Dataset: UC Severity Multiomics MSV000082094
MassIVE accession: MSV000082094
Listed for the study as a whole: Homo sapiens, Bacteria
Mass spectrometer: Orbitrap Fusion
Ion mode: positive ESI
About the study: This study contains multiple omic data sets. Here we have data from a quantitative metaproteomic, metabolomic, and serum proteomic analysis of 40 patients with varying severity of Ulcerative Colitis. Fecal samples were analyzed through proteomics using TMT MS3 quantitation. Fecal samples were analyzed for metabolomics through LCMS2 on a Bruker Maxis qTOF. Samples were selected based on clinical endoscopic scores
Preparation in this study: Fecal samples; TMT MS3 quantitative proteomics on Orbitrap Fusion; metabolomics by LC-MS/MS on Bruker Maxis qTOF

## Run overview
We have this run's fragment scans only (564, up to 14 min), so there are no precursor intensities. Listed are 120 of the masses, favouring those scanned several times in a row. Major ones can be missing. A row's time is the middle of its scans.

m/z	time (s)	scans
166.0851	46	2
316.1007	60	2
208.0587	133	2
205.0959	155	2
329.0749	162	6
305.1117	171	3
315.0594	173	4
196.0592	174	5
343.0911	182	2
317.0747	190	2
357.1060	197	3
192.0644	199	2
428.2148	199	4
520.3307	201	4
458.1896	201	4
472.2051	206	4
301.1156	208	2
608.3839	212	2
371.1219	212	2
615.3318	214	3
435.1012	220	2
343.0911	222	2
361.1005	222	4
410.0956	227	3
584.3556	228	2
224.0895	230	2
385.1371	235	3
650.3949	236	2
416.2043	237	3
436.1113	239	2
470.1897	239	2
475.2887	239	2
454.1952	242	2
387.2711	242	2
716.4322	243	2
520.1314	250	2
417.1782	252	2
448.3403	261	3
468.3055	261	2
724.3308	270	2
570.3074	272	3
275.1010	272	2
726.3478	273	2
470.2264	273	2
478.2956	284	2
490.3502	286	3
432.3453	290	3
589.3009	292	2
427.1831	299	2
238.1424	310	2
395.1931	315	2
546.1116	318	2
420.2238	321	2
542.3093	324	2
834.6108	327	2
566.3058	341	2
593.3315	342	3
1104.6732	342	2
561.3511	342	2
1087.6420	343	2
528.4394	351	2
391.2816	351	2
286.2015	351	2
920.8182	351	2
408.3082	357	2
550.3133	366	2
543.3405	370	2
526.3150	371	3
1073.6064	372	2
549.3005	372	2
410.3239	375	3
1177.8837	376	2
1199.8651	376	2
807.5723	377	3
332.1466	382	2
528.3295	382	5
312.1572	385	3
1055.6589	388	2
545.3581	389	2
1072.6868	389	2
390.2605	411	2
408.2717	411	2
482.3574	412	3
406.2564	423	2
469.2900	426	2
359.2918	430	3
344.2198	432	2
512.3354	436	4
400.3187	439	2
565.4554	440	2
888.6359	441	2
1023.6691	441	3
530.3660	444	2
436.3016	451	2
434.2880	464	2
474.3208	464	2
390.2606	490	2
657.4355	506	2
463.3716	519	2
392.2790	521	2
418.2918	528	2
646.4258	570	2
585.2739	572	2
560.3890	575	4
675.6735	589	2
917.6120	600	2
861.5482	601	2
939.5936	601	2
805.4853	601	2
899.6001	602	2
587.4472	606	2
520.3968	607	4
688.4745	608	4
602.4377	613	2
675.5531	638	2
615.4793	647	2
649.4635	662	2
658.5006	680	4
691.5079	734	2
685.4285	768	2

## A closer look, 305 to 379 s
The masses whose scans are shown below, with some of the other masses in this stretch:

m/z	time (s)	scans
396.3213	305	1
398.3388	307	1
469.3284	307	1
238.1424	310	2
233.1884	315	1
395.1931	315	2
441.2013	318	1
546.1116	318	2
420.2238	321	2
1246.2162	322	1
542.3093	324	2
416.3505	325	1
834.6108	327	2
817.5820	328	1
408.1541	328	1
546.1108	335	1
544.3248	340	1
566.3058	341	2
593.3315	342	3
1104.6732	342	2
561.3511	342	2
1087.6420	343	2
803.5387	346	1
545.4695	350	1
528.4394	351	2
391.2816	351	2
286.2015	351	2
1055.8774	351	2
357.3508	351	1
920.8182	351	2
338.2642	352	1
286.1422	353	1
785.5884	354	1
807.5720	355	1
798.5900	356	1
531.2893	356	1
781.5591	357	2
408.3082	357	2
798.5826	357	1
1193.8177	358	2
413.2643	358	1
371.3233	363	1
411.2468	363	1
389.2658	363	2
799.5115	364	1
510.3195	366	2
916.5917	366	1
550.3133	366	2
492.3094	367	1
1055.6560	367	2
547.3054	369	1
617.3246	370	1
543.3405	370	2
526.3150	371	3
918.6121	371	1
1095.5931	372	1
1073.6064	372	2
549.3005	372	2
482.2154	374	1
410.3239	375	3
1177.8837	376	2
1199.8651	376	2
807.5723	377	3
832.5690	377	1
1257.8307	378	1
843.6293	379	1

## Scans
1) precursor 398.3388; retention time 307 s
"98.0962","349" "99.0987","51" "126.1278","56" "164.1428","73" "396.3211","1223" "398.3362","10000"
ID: Ion formula C27H44NO+; adduct and structure open.

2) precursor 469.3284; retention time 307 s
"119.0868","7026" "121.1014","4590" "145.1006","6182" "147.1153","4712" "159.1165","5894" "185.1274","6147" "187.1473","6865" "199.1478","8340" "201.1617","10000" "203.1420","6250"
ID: Ion formula C30H45O4+; adduct and structure open. (p = 1.00). Likely class: Prenol lipids.
Annotated peaks:
  121.1014 = C9H13+
  145.1006 = C11H13+
  147.1153 = C11H15+
  159.1165 = C12H15+
  187.1473 = C14H19+
  199.1478 = C15H19+
  201.1617 = C15H21+
  203.1420 = C14H19O+

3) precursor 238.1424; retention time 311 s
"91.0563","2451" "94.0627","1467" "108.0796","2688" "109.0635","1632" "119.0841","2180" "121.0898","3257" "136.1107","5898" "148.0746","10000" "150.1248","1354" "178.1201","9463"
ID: C13H20NO3+; most likely C13H19NO3 as [M+H]+. No structure assigned. This scan alone may not settle the call. (p = 0.81).
Annotated peaks:
  108.0796 = C7H10N+
  109.0635 = C7H9O+
  119.0841 = C9H11+
  136.1107 = C9H14N+
  148.0746 = C9H10NO+ (C4H10O2 lost)

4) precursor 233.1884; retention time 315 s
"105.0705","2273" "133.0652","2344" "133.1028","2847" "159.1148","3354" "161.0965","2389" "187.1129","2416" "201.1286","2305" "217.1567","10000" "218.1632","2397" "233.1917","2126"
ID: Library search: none. Ranked ion formulas (unconfirmed): C16H25O+ 0.65. Under C16H25O+: fragment formulas: 217.1567 C15H21O+, 161.0965 C11H13O+, 159.1148 C12H15+, 133.0652 C9H9O+, 105.0705 C8H9+.

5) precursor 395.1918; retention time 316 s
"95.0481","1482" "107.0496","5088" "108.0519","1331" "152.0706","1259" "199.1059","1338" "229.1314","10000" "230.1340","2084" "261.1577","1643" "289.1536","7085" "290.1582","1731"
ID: C23H27N2O4+; most likely C23H26N2O4 as [M+H]+. No structure assigned. This scan alone may not settle the call. (p = 0.77).
Annotated peaks:
  95.0481 = C6H7O+
  107.0496 = C7H7O+
  152.0706 = C8H10NO2+
  199.1059 = C9H15N2O3+
  229.1314 = C14H17N2O+
  261.1577 = C15H21N2O2+
  289.1536 = C16H21N2O3+

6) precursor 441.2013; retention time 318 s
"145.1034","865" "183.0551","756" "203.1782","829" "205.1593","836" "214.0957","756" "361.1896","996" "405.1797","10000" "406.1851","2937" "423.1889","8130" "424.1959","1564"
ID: C24H29N2O6+; most likely C24H28N2O6 as [M+H]+. No structure assigned. (p = 0.71).
Annotated peaks:
  183.0551 = C11H7N2O+
  203.1782 = C15H23+
  205.1593 = C14H21O+
  361.1896 = C23H25N2O2+ (CH4O4 lost)
  405.1797 = C24H25N2O4+ (2 H2O lost)
  423.1889 = C24H27N2O5+ (H2O lost)

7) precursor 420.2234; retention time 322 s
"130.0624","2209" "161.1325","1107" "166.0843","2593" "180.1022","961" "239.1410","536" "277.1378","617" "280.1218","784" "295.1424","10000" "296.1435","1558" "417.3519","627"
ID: Ion formula probably C25H30N3O3+. (p = 0.61).
Annotated peaks:
  161.1325 = C12H17+
  166.0843 = C9H12NO2+
  180.1022 = C10H14NO2+
  239.1410 = C17H19O+
  295.1424 = C18H19N2O2+

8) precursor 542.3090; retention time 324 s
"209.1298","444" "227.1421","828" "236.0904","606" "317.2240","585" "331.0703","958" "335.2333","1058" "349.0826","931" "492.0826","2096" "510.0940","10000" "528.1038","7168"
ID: Ion formula probably C31H44NO7+. Another ion of the same compound would help confirm this. Much of the strong signal is not assigned to this ion.

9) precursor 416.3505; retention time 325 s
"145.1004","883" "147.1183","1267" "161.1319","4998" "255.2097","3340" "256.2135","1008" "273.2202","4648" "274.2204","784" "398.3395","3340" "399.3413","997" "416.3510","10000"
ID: [M+H]+ of C27H45NO2. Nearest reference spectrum Tomatidine, CC1CCC2(NC1)OC1CC3C4CCC5CC(O)CCC5(C)C4CCC3(C)C1C2C; the fit is partial, so an isomer is as likely. Class: Steroids and steroid derivatives.
Annotated peaks:
  145.1004 = C11H13+
  161.1319 = C12H17+
  255.2097 = C19H27+
  273.2202 = C19H29O+
  398.3395 = C27H44NO+ (H2O lost)
  416.3510 = C27H46NO2+ precursor

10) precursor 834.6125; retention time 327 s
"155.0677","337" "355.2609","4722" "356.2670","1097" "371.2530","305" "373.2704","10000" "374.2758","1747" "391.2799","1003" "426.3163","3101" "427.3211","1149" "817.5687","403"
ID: Ion formula C48H84NO10+; adduct and structure open. (p = 0.97). Likely class: Steroids and steroid derivatives.
Annotated peaks:
  355.2609 = C24H35O2+
  373.2704 = C24H37O3+
  391.2799 = C24H39O4+

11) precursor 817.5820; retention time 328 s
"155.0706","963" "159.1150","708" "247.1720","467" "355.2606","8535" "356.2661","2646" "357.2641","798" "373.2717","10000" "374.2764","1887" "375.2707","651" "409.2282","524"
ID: Ion formula C48H81O10+; adduct and structure open. (p = 1.00). Likely class: Steroids and steroid derivatives.
Annotated peaks:
  155.0706 = C8H11O3+
  159.1150 = C12H15+
  355.2606 = C24H35O2+
  373.2717 = C24H37O3+
  375.2707 = C20H39O6+

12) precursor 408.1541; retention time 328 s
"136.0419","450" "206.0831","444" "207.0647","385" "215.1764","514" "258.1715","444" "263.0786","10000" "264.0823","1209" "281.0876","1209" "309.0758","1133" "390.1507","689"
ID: C22H22N3O5+; most likely C22H21N3O5 as [M+H]+. No structure assigned. This scan alone may not settle the call. (p = 0.80).
Annotated peaks:
  263.0786 = C16H11N2O2+
  309.0758 = C18H13O5+ (C4H9N3 lost)
Possible structures for C22H21N3O5 [M+H]+ (probability):
  0.18 CC(C)C(NC(=O)c1cc2c([nH]c3ccccc32)c(-c2ccc(CO)o2)n1)C(=O)O (in silico)
  0.82 something else

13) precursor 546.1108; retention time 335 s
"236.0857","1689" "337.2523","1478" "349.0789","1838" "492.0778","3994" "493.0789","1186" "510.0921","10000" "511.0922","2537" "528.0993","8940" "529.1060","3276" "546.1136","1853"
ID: C27H20N3O10+; most likely C27H19N3O10 as [M+H]+. No structure assigned. (p = 0.84).
Annotated peaks:
  349.0789 = C19H13N2O5+
  510.0921 = C27H16N3O8+ (2 H2O lost)
  528.0993 = C27H18N3O9+ (H2O lost)
  546.1136 = C27H20N3O10+ precursor
Possible structures for C27H19N3O10 [M+H]+ (probability):
  0.16 O=C(O)c1cc(N=C2C=C(Nc3ccc(O)c(C(=O)O)c3)C(=Nc3ccc(O)c(C(=O)O)c3)C=C2O)ccc1O
  0.84 something else

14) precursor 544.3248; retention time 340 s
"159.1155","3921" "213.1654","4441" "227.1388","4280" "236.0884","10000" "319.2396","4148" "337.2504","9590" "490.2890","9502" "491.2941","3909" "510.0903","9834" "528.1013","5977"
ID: C31H46NO7+; most likely C31H45NO7 as [M+H]+. No structure assigned. (p = 0.93). Likely class: Steroids and steroid derivatives.
Annotated peaks:
  159.1155 = C12H15+
  319.2396 = C24H31+
  337.2504 = C24H33O+
Possible structures for C31H45NO7 [M+H]+ (probability):
  0.19 CC(CCC(=O)Nc1ccc(O)c(C(=O)O)c1)C1CCC2C3C(O)CC4CC(O)CCC4(C)C3CC(O)C12C (in silico)
  0.81 something else

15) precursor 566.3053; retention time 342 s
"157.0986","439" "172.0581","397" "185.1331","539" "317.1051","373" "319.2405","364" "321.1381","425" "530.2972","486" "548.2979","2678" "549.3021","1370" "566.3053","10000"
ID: Appears at about the same time as scan 14, and together they fit one molecule, C31H45NO7, as [M+H]+ there and [M+Na]+ here. That would make the ion C31H45NNaO7+.
Annotated peaks:
  185.1331 = C14H17+
  548.2979 = C31H43NNaO6+ (H2O lost)
  566.3053 = C31H45NNaO7+ precursor
Possible structures for C31H45NO7 [M+Na]+ (probability):
  0.14 CC(CCC(=O)Nc1ccc(O)c(C(=O)O)c1)C1CCC2C3C(O)CC4CC(O)CCC4(C)C3CC(O)C12C (in silico)
  0.86 something else

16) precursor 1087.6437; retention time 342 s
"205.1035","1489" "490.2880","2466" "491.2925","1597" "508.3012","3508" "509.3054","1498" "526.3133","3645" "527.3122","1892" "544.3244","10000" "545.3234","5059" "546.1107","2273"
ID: Comes out with scan 14, and together they fit one molecule, C31H45NO7, as [M+H]+ there and [2M+H]+ here. So this ion is probably C62H91N2O14+.

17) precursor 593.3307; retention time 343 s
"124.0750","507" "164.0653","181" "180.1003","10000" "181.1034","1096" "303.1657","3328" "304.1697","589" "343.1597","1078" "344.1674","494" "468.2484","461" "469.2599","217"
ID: Tentatively Urobilinogen, CCC1=C(C)C(Cc2[nH]c(Cc3[nH]c(CC4NC(=O)C(C)=C4CC)c(C)c3CCC(=O)O)c(CCC(=O)O)c2C)NC1=O (C33H44N4O6, [M+H]+). (p = 0.69). Likely class: Tetrapyrroles and derivatives.
Annotated peaks:
  124.0750 = C7H10NO+
  180.1003 = C10H14NO2+
  303.1657 = C12H23N4O5+
  343.1597 = C14H23N4O6+
Possible structures for C33H44N4O6 [M+H]+ (probability):
  0.69 Urobilinogen, CCC1=C(C)C(Cc2[nH]c(Cc3[nH]c(CC4NC(=O)C(C)=C4CC)c(C)c3CCC(=O)O)c(CCC(=O)O)c2C)NC1=O
  0.06 CCC1=C(C)C(Cc2[nH]c(Cc3[nH]c(CC4NC(=O)C(CC)=C4C)c(C)c3CCC(=O)O)c(CCC(=O)O)c2C)NC1=O
  0.25 something else

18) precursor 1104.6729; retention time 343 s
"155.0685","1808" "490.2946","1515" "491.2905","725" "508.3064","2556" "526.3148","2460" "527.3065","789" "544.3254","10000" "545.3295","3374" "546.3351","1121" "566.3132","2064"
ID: Appears at about the same time as scan 14, and together they fit one molecule, C31H45NO7, as [M+H]+ there and [2M+NH4]+ here. The ion is then C62H94N3O14+.

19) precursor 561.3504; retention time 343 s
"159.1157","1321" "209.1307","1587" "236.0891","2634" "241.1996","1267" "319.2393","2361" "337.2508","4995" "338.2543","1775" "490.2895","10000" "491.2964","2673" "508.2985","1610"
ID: Comes out with scan 14, and together they fit one molecule, C31H45NO7, as [M+H]+ there and [M+NH4]+ here. The ion is then C31H49N2O7+.
Annotated peaks:
  159.1157 = C12H15+
  209.1307 = C16H17+
  236.0891 = C12H14NO4+
  337.2508 = C24H33O+
  491.2964 = C28H43O7+ (C3H6N2 lost)
Possible structures for C31H45NO7 [M+NH4]+ (probability):
  0.12 CC(CCC(=O)Nc1ccc(O)c(C(=O)O)c1)C1CCC2C3C(O)CC4CC(O)CCC4(C)C3CC(O)C12C (in silico)
  0.88 something else

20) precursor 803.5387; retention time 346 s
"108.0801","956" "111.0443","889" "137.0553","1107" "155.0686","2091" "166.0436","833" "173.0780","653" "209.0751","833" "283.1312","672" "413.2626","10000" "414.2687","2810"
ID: Ion formula probably C48H76NaO8+. (p = 0.88).
Annotated peaks:
  111.0443 = C6H7O2+
  137.0553 = C6H10NaO2+
  173.0780 = C6H14NaO4+
  413.2626 = C24H38NaO4+

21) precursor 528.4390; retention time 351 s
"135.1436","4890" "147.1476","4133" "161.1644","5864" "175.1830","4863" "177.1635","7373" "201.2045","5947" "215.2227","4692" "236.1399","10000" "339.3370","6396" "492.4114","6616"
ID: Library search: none. No formula scored well. Fragments with one fitting formula: 161.1644 C8H21N2O+, 147.1476 C7H19N2O+.

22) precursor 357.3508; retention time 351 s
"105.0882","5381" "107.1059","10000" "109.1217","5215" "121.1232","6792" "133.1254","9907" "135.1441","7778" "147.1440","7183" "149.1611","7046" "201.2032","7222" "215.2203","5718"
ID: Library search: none. No formula scored well.

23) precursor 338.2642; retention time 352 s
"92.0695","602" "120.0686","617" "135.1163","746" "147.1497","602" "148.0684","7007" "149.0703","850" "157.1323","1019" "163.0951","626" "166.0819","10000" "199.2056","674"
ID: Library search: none. No formula scored well. Fragments with one fitting formula: 147.1497 C7H19N2O+, 135.1163 C10H15+, 92.0695 C3H10NO2+.

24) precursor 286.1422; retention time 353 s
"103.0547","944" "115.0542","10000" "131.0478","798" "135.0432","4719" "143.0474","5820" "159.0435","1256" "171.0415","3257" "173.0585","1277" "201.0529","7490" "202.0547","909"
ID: Level 2: Piperine | C17H19NO3 | [M+H]+ | O=C(C=CC=Cc1ccc2c(c1)OCO2)N1CCCCC1. Compound class: Alkaloids and derivatives.
Annotated peaks:
  103.0547 = C8H7+
  115.0542 = C9H7+
  131.0478 = C9H7O+
  135.0432 = C8H7O2+
  143.0474 = C10H7O+
  159.0435 = C10H7O2+
  173.0585 = C11H9O2+ from *C=CC=Cc1ccc2c(c1)OCO2
  201.0529 = C12H9O3+ from *C(=O)C=CC=Cc1ccc2c(c1)OCO2

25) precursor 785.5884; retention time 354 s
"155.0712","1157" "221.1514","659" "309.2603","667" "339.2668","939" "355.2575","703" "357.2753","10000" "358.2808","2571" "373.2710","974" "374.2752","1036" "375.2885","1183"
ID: Ion formula C48H81O8+; adduct and structure open. (p = 0.99). Likely class: Steroids and steroid derivatives.
Annotated peaks:
  155.0712 = C8H11O3+
  221.1514 = C14H21O2+
  339.2668 = C24H35O+
  357.2753 = C24H37O2+
  373.2710 = C24H37O3+
  375.2885 = C24H39O3+

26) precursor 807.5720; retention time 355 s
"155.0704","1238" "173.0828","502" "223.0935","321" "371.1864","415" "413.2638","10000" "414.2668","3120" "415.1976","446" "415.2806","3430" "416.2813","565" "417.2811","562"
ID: Ion formula probably C48H80NaO8+. This scan alone may not settle the call. (p = 0.76).
Annotated peaks:
  155.0704 = C8H11O3+
  371.1864 = C22H27O5+
Possible structures for C24H40O4 [2M+Na]+ (probability):
  0.09 ChenoDeoxyCholic acid, CC(CCC(=O)O)C1CCC2C3C(O)CC4CC(O)CCC4(C)C3CCC12C
  0.06 Hyodeoxycholic acid, CC(CCC(=O)O)C1CCC2C3CC(O)C4CC(O)CCC4(C)C3CCC12C
  0.05 CC(CCC(=O)O)C1CCC2C3CCC4CC(O)CCC4(C)C3C(O)CC12C
  0.80 something else

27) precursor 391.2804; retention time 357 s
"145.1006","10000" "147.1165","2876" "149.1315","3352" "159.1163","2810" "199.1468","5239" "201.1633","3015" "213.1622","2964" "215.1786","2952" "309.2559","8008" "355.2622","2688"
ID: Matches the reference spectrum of 12-Ketolithocholic acid. Formula C24H38O4, ion [M+H]+, structure CC(CCC(=O)O)C1CCC2C3CCC4CC(O)CCC4(C)C3CC(=O)C12C. Belongs to Steroids and steroid derivatives.
Annotated peaks:
  145.1006 = C11H13+
  147.1165 = C11H15+
  149.1315 = C11H17+
  159.1163 = C12H15+
  199.1468 = C15H19+
  201.1633 = C15H21+
  213.1622 = C16H21+
  215.1786 = C16H23+
  309.2559 = C23H33+
  355.2622 = C24H35O2+ (2 H2O lost)

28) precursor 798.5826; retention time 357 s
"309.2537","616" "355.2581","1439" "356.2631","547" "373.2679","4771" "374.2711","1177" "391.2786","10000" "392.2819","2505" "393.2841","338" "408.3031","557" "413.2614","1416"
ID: Ion formula probably C48H80NO8+. Another ion of the same compound would help confirm this. Much of the strong signal is not assigned to this ion.

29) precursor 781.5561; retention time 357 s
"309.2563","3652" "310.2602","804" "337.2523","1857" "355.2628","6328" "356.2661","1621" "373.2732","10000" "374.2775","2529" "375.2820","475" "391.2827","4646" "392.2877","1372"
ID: Ion formula C48H77O8+; adduct and structure open. (p = 1.00). Likely class: Steroids and steroid derivatives.
Annotated peaks:
  309.2563 = C23H33+
  337.2523 = C24H33O+
  355.2628 = C24H35O2+
  373.2732 = C24H37O3+
  391.2827 = C24H39O4+

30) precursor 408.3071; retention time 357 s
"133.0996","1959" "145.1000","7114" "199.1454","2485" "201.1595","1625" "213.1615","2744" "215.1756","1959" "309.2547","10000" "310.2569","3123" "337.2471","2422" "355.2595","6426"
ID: [M+NH4]+ of C24H38O4. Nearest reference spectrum 12-Ketolithocholic acid, CC(CCC(=O)O)C1CCC2C3CCC4CC(O)CCC4(C)C3CC(=O)C12C; the fit is partial, so an isomer is as likely. Class: Lipids and lipid-like molecules > Steroids and steroid derivatives.
Annotated peaks:
  133.0996 = C10H13+
  145.1000 = C11H13+
  199.1454 = C15H19+
  213.1615 = C16H21+
  309.2547 = C23H33+
  355.2595 = C24H35O2+ (2 H2O + NH3 lost)

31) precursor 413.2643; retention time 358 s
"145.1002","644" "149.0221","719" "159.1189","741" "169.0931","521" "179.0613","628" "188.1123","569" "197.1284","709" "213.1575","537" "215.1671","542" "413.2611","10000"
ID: Appears at about the same time as scan 30, and together they fit one molecule, C24H38O4, as [M+NH4]+ there and [M+Na]+ here. So this ion is probably C24H38NaO4+.

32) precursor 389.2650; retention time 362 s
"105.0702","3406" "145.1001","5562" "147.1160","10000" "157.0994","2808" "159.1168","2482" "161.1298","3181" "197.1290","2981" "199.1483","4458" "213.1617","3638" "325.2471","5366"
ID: Tentatively 3,12-Diketocholanic acid, CC(CCC(=O)O)C1CCC2C3CCC4CC(=O)CCC4(C)C3CC(=O)C12C (C24H36O4, [M+H]+). (p = 0.65). Likely class: Steroids and steroid derivatives.
Annotated peaks:
  105.0702 = C8H9+
  145.1001 = C11H13+
  147.1160 = C11H15+
  157.0994 = C12H13+
  159.1168 = C12H15+
  199.1483 = C15H19+
  213.1617 = C16H21+
Possible structures for C24H36O4 [M+H]+ (probability):
  0.65 3,12-Diketocholanic acid, CC(CCC(=O)O)C1CCC2C3CCC4CC(=O)CCC4(C)C3CC(=O)C12C
  0.03 7,12-Dioxo-5beta-cholan-24-oic acid, CC(CCC(=O)O)C1CCC2C3C(=O)CC4CCCCC4(C)C3CC(=O)C12C
  0.32 something else

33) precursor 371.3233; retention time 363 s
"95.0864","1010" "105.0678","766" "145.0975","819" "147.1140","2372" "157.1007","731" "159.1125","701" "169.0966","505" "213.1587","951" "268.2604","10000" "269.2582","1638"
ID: Ion formula C21H43N2O3+; adduct and structure open. (p = 0.97).
Annotated peaks:
  95.0864 = C7H11+
  145.0975 = C6H13N2O2+
  157.1007 = C12H13+
  159.1125 = C7H15N2O2+
  169.0966 = C8H13N2O2+
  213.1587 = C11H21N2O2+
  268.2604 = C17H34NO+
  269.2582 = C16H33N2O+

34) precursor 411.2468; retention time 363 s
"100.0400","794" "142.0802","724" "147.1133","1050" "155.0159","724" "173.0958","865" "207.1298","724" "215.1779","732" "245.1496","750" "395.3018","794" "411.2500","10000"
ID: Elutes with scan 32, and the two masses fit one molecule, C24H36O4, as [M+H]+ there and [M+Na]+ here. The ion is then C24H36NaO4+.

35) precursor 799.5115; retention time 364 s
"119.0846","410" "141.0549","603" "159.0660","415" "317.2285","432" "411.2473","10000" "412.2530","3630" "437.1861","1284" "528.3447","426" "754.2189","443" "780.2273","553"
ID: Elutes with scan 32, and together they fit one molecule, C24H36O4, as [M+H]+ there and [2M+Na]+ here. That would make the ion C48H72NaO8+.
Annotated peaks:
  119.0846 = C9H11+
  141.0549 = C7H9O3+
  159.0660 = C7H11O4+
  317.2285 = C17H33O5+

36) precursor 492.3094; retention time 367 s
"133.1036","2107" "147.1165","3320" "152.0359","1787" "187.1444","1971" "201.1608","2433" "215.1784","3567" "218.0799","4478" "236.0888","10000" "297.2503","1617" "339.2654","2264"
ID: C31H42NO4+; most likely C31H45NO6 as [M+H-2H2O]+. No structure assigned. (p = 0.79). Likely class: Steroids and steroid derivatives.
Annotated peaks:
  147.1165 = C11H15+
  215.1784 = C16H23+
  218.0799 = C12H12NO3+
  236.0888 = C12H14NO4+
  339.2654 = C24H35O+
Possible structures for C31H45NO6 [M+H-2H2O]+ (probability):
  0.12 CC(CCC(=O)Nc1ccc(O)c(C(=O)O)c1)C1CCC2C3CCC4CC(O)CCC4(C)C3CC(O)C12C (in silico)
  0.05 CC(CCC(=O)Nc1ccc(O)c(C(=O)O)c1)C1CCC2C3C(O)CC4CC(O)CCC4(C)C3CCC12C
  0.83 something else

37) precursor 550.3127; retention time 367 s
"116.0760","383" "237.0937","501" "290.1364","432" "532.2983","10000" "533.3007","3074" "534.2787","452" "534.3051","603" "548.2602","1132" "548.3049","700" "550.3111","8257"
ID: C31H45NNaO6+; most likely C31H45NO6 as [M+Na]+. No structure assigned. (p = 0.91). Likely class: Steroids and steroid derivatives. Another ion of the same compound would help confirm this.
Annotated peaks:
  532.2983 = C31H43NNaO5+ (H2O lost)
  534.2787 = C30H41NNaO6+ (CH4 lost)

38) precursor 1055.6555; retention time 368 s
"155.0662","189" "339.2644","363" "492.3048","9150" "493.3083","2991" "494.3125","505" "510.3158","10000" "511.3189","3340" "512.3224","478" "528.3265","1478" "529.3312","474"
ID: Appears at about the same time as scan 36, and together they fit one molecule, C31H45NO6, as [M+H-2H2O]+ there and [2M+H]+ here. So this ion is probably C62H91N2O12+.
Possible structures for C31H45NO6 [2M+H]+ (probability):
  0.18 CC(CCC(=O)Nc1ccc(O)c(C(=O)O)c1)C1CCC2C3CCC4CC(O)CCC4(C)C3CC(O)C12C (in silico)
  0.06 CC(CCC(=O)Nc1ccc(O)c(C(=O)O)c1)C1CCC2C3C(O)CC4CC(O)CCC4(C)C3CCC12C
  0.76 something else

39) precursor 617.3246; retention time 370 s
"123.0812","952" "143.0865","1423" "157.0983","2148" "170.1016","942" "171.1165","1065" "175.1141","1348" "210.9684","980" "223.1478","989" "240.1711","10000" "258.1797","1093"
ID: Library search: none. No formula scored well. Fragments with one fitting formula: 171.1165 C13H15+, 123.0812 C8H11O+.

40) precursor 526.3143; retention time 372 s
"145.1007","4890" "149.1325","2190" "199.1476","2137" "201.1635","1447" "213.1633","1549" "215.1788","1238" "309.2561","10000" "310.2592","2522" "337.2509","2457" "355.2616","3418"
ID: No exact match. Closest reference: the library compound, CC(CCC(=O)NCCS(=O)(=O)O)C1CCC2C3CCC4CC(O)CCC4(C)C3CC(=O)C12C ([M+H]+ 498.2884), shifted by +28.0313 (+C2H4). Ion C28H48NO6S+, neutral C28H47NO6S. The formula is firmer than the structure.
Annotated peaks:
  145.1007 = C11H13+
  149.1325 = C11H17+
  199.1476 = C15H19+
  201.1635 = C15H21+
  213.1633 = C16H21+
  215.1788 = C16H23+
  309.2561 = C23H33+

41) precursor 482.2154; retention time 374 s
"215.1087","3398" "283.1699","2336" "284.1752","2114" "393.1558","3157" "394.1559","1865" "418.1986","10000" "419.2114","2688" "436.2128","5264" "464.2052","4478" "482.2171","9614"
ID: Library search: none. No formula scored well. Losses from the precursor: H2O to 464.2052, CH2O2 to 436.2128, CH2O2 + H2O to 418.1986.

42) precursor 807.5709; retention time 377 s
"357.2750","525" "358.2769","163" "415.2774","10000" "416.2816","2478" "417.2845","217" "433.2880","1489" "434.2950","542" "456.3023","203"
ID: Ion formula C48H80NaO8+; adduct and structure open. (p = 1.00). Likely class: Steroids and steroid derivatives.
Annotated peaks:
  415.2774 = C24H40NaO4+

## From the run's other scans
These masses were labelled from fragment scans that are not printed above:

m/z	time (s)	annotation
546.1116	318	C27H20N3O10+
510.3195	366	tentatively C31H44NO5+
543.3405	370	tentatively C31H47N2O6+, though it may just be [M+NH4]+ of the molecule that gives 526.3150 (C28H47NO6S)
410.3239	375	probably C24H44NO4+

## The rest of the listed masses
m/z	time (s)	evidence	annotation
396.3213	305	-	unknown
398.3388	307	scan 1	probably C27H44NO+
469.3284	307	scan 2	C30H45O4+
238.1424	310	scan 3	probably C13H19NO3 [M+H]+
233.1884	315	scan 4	unknown
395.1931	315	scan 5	probably C23H26N2O4 [M+H]+
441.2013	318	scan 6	probably C24H28N2O6 [M+H]+
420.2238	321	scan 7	tentatively C25H30N3O3+
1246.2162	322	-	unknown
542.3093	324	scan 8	tentatively C31H44NO7+ (the spectrum may be mixed)
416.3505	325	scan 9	tentatively Tomatidine or an isomer, C27H45NO2 [M+H]+
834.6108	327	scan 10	C48H84NO10+
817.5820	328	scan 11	C48H81O10+
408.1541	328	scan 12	probably C22H21N3O5 [M+H]+
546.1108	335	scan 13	probably C27H19N3O10 [M+H]+
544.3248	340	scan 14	probably C31H45NO7 [M+H]+
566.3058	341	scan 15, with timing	probably [M+Na]+ of the molecule that gives 544.3248 (C31H45NO7)
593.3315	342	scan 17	tentatively Urobilinogen, C33H44N4O6 [M+H]+
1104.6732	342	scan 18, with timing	probably [2M+NH4]+ of the molecule that gives 544.3248 (C31H45NO7)
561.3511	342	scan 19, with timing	probably [M+NH4]+ of the molecule that gives 544.3248 (C31H45NO7)
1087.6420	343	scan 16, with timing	probably [2M+H]+ of the molecule that gives 544.3248 (C31H45NO7)
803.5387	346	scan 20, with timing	probably [2M+Na]+ of the molecule that gives 391.2816 (putatively 12-Ketolithocholic acid)
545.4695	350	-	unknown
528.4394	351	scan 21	unknown
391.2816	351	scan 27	putatively 12-Ketolithocholic acid, C24H38O4 [M+H]+
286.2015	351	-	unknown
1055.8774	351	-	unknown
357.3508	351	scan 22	unknown
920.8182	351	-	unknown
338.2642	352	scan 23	unknown
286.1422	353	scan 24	putatively Piperine, C17H19NO3 [M+H]+
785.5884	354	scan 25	C48H81O8+
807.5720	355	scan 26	tentatively C48H80NaO8+
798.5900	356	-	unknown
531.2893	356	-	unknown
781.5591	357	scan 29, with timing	probably [2M+H]+ of the molecule that gives 408.3082 (tentatively 12-Ketolithocholic acid or an isomer)
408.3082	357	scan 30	tentatively 12-Ketolithocholic acid or an isomer, C24H38O4 [M+NH4]+
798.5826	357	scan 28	tentatively C48H80NO8+ (the spectrum may be mixed)
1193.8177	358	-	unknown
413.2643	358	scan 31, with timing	probably [M+Na]+ of the molecule that gives 408.3082 (tentatively 12-Ketolithocholic acid or an isomer)
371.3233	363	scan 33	C21H43N2O3+
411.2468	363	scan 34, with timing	probably [M+Na]+ of the molecule that gives 389.2658 (tentatively 3,12-Diketocholanic acid)
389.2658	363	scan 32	tentatively 3,12-Diketocholanic acid, C24H36O4 [M+H]+
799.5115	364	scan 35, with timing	probably [2M+Na]+ of the molecule that gives 389.2658 (tentatively 3,12-Diketocholanic acid)
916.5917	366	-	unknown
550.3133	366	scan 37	probably C31H45NO6 [M+Na]+
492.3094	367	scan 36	probably C31H45NO6 [M+H-2H2O]+
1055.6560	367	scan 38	C62H91N2O12+
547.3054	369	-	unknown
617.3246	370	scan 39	unknown
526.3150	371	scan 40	probably C28H47NO6S [M+H]+
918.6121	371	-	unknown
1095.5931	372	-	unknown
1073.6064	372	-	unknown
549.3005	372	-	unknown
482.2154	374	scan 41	unknown
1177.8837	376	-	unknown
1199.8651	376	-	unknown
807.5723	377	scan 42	C48H80NaO8+
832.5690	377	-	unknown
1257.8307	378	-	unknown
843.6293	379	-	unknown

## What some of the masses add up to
- At 340 s, 5 masses probably come from one molecule, C31H45NO7: 544.3248 [M+H]+, 566.3058 [M+Na]+, 561.3511 [M+NH4]+, 1087.6420 [2M+H]+ and 1104.6732 [2M+NH4]+.
- At 351 s, 2 masses probably come from one molecule, putatively 12-Ketolithocholic acid (C24H38O4): 391.2816 [M+H]+ and 803.5387 [2M+Na]+.
- At 357 s, 3 masses probably come from one molecule, tentatively 12-Ketolithocholic acid or an isomer (C24H38O4): 408.3082 [M+NH4]+, 413.2643 [M+Na]+ and 781.5591 [2M+H]+.
- At 363 s, 3 masses probably come from one molecule, tentatively 3,12-Diketocholanic acid (C24H36O4): 389.2658 [M+H]+, 411.2468 [M+Na]+ and 799.5115 [2M+Na]+.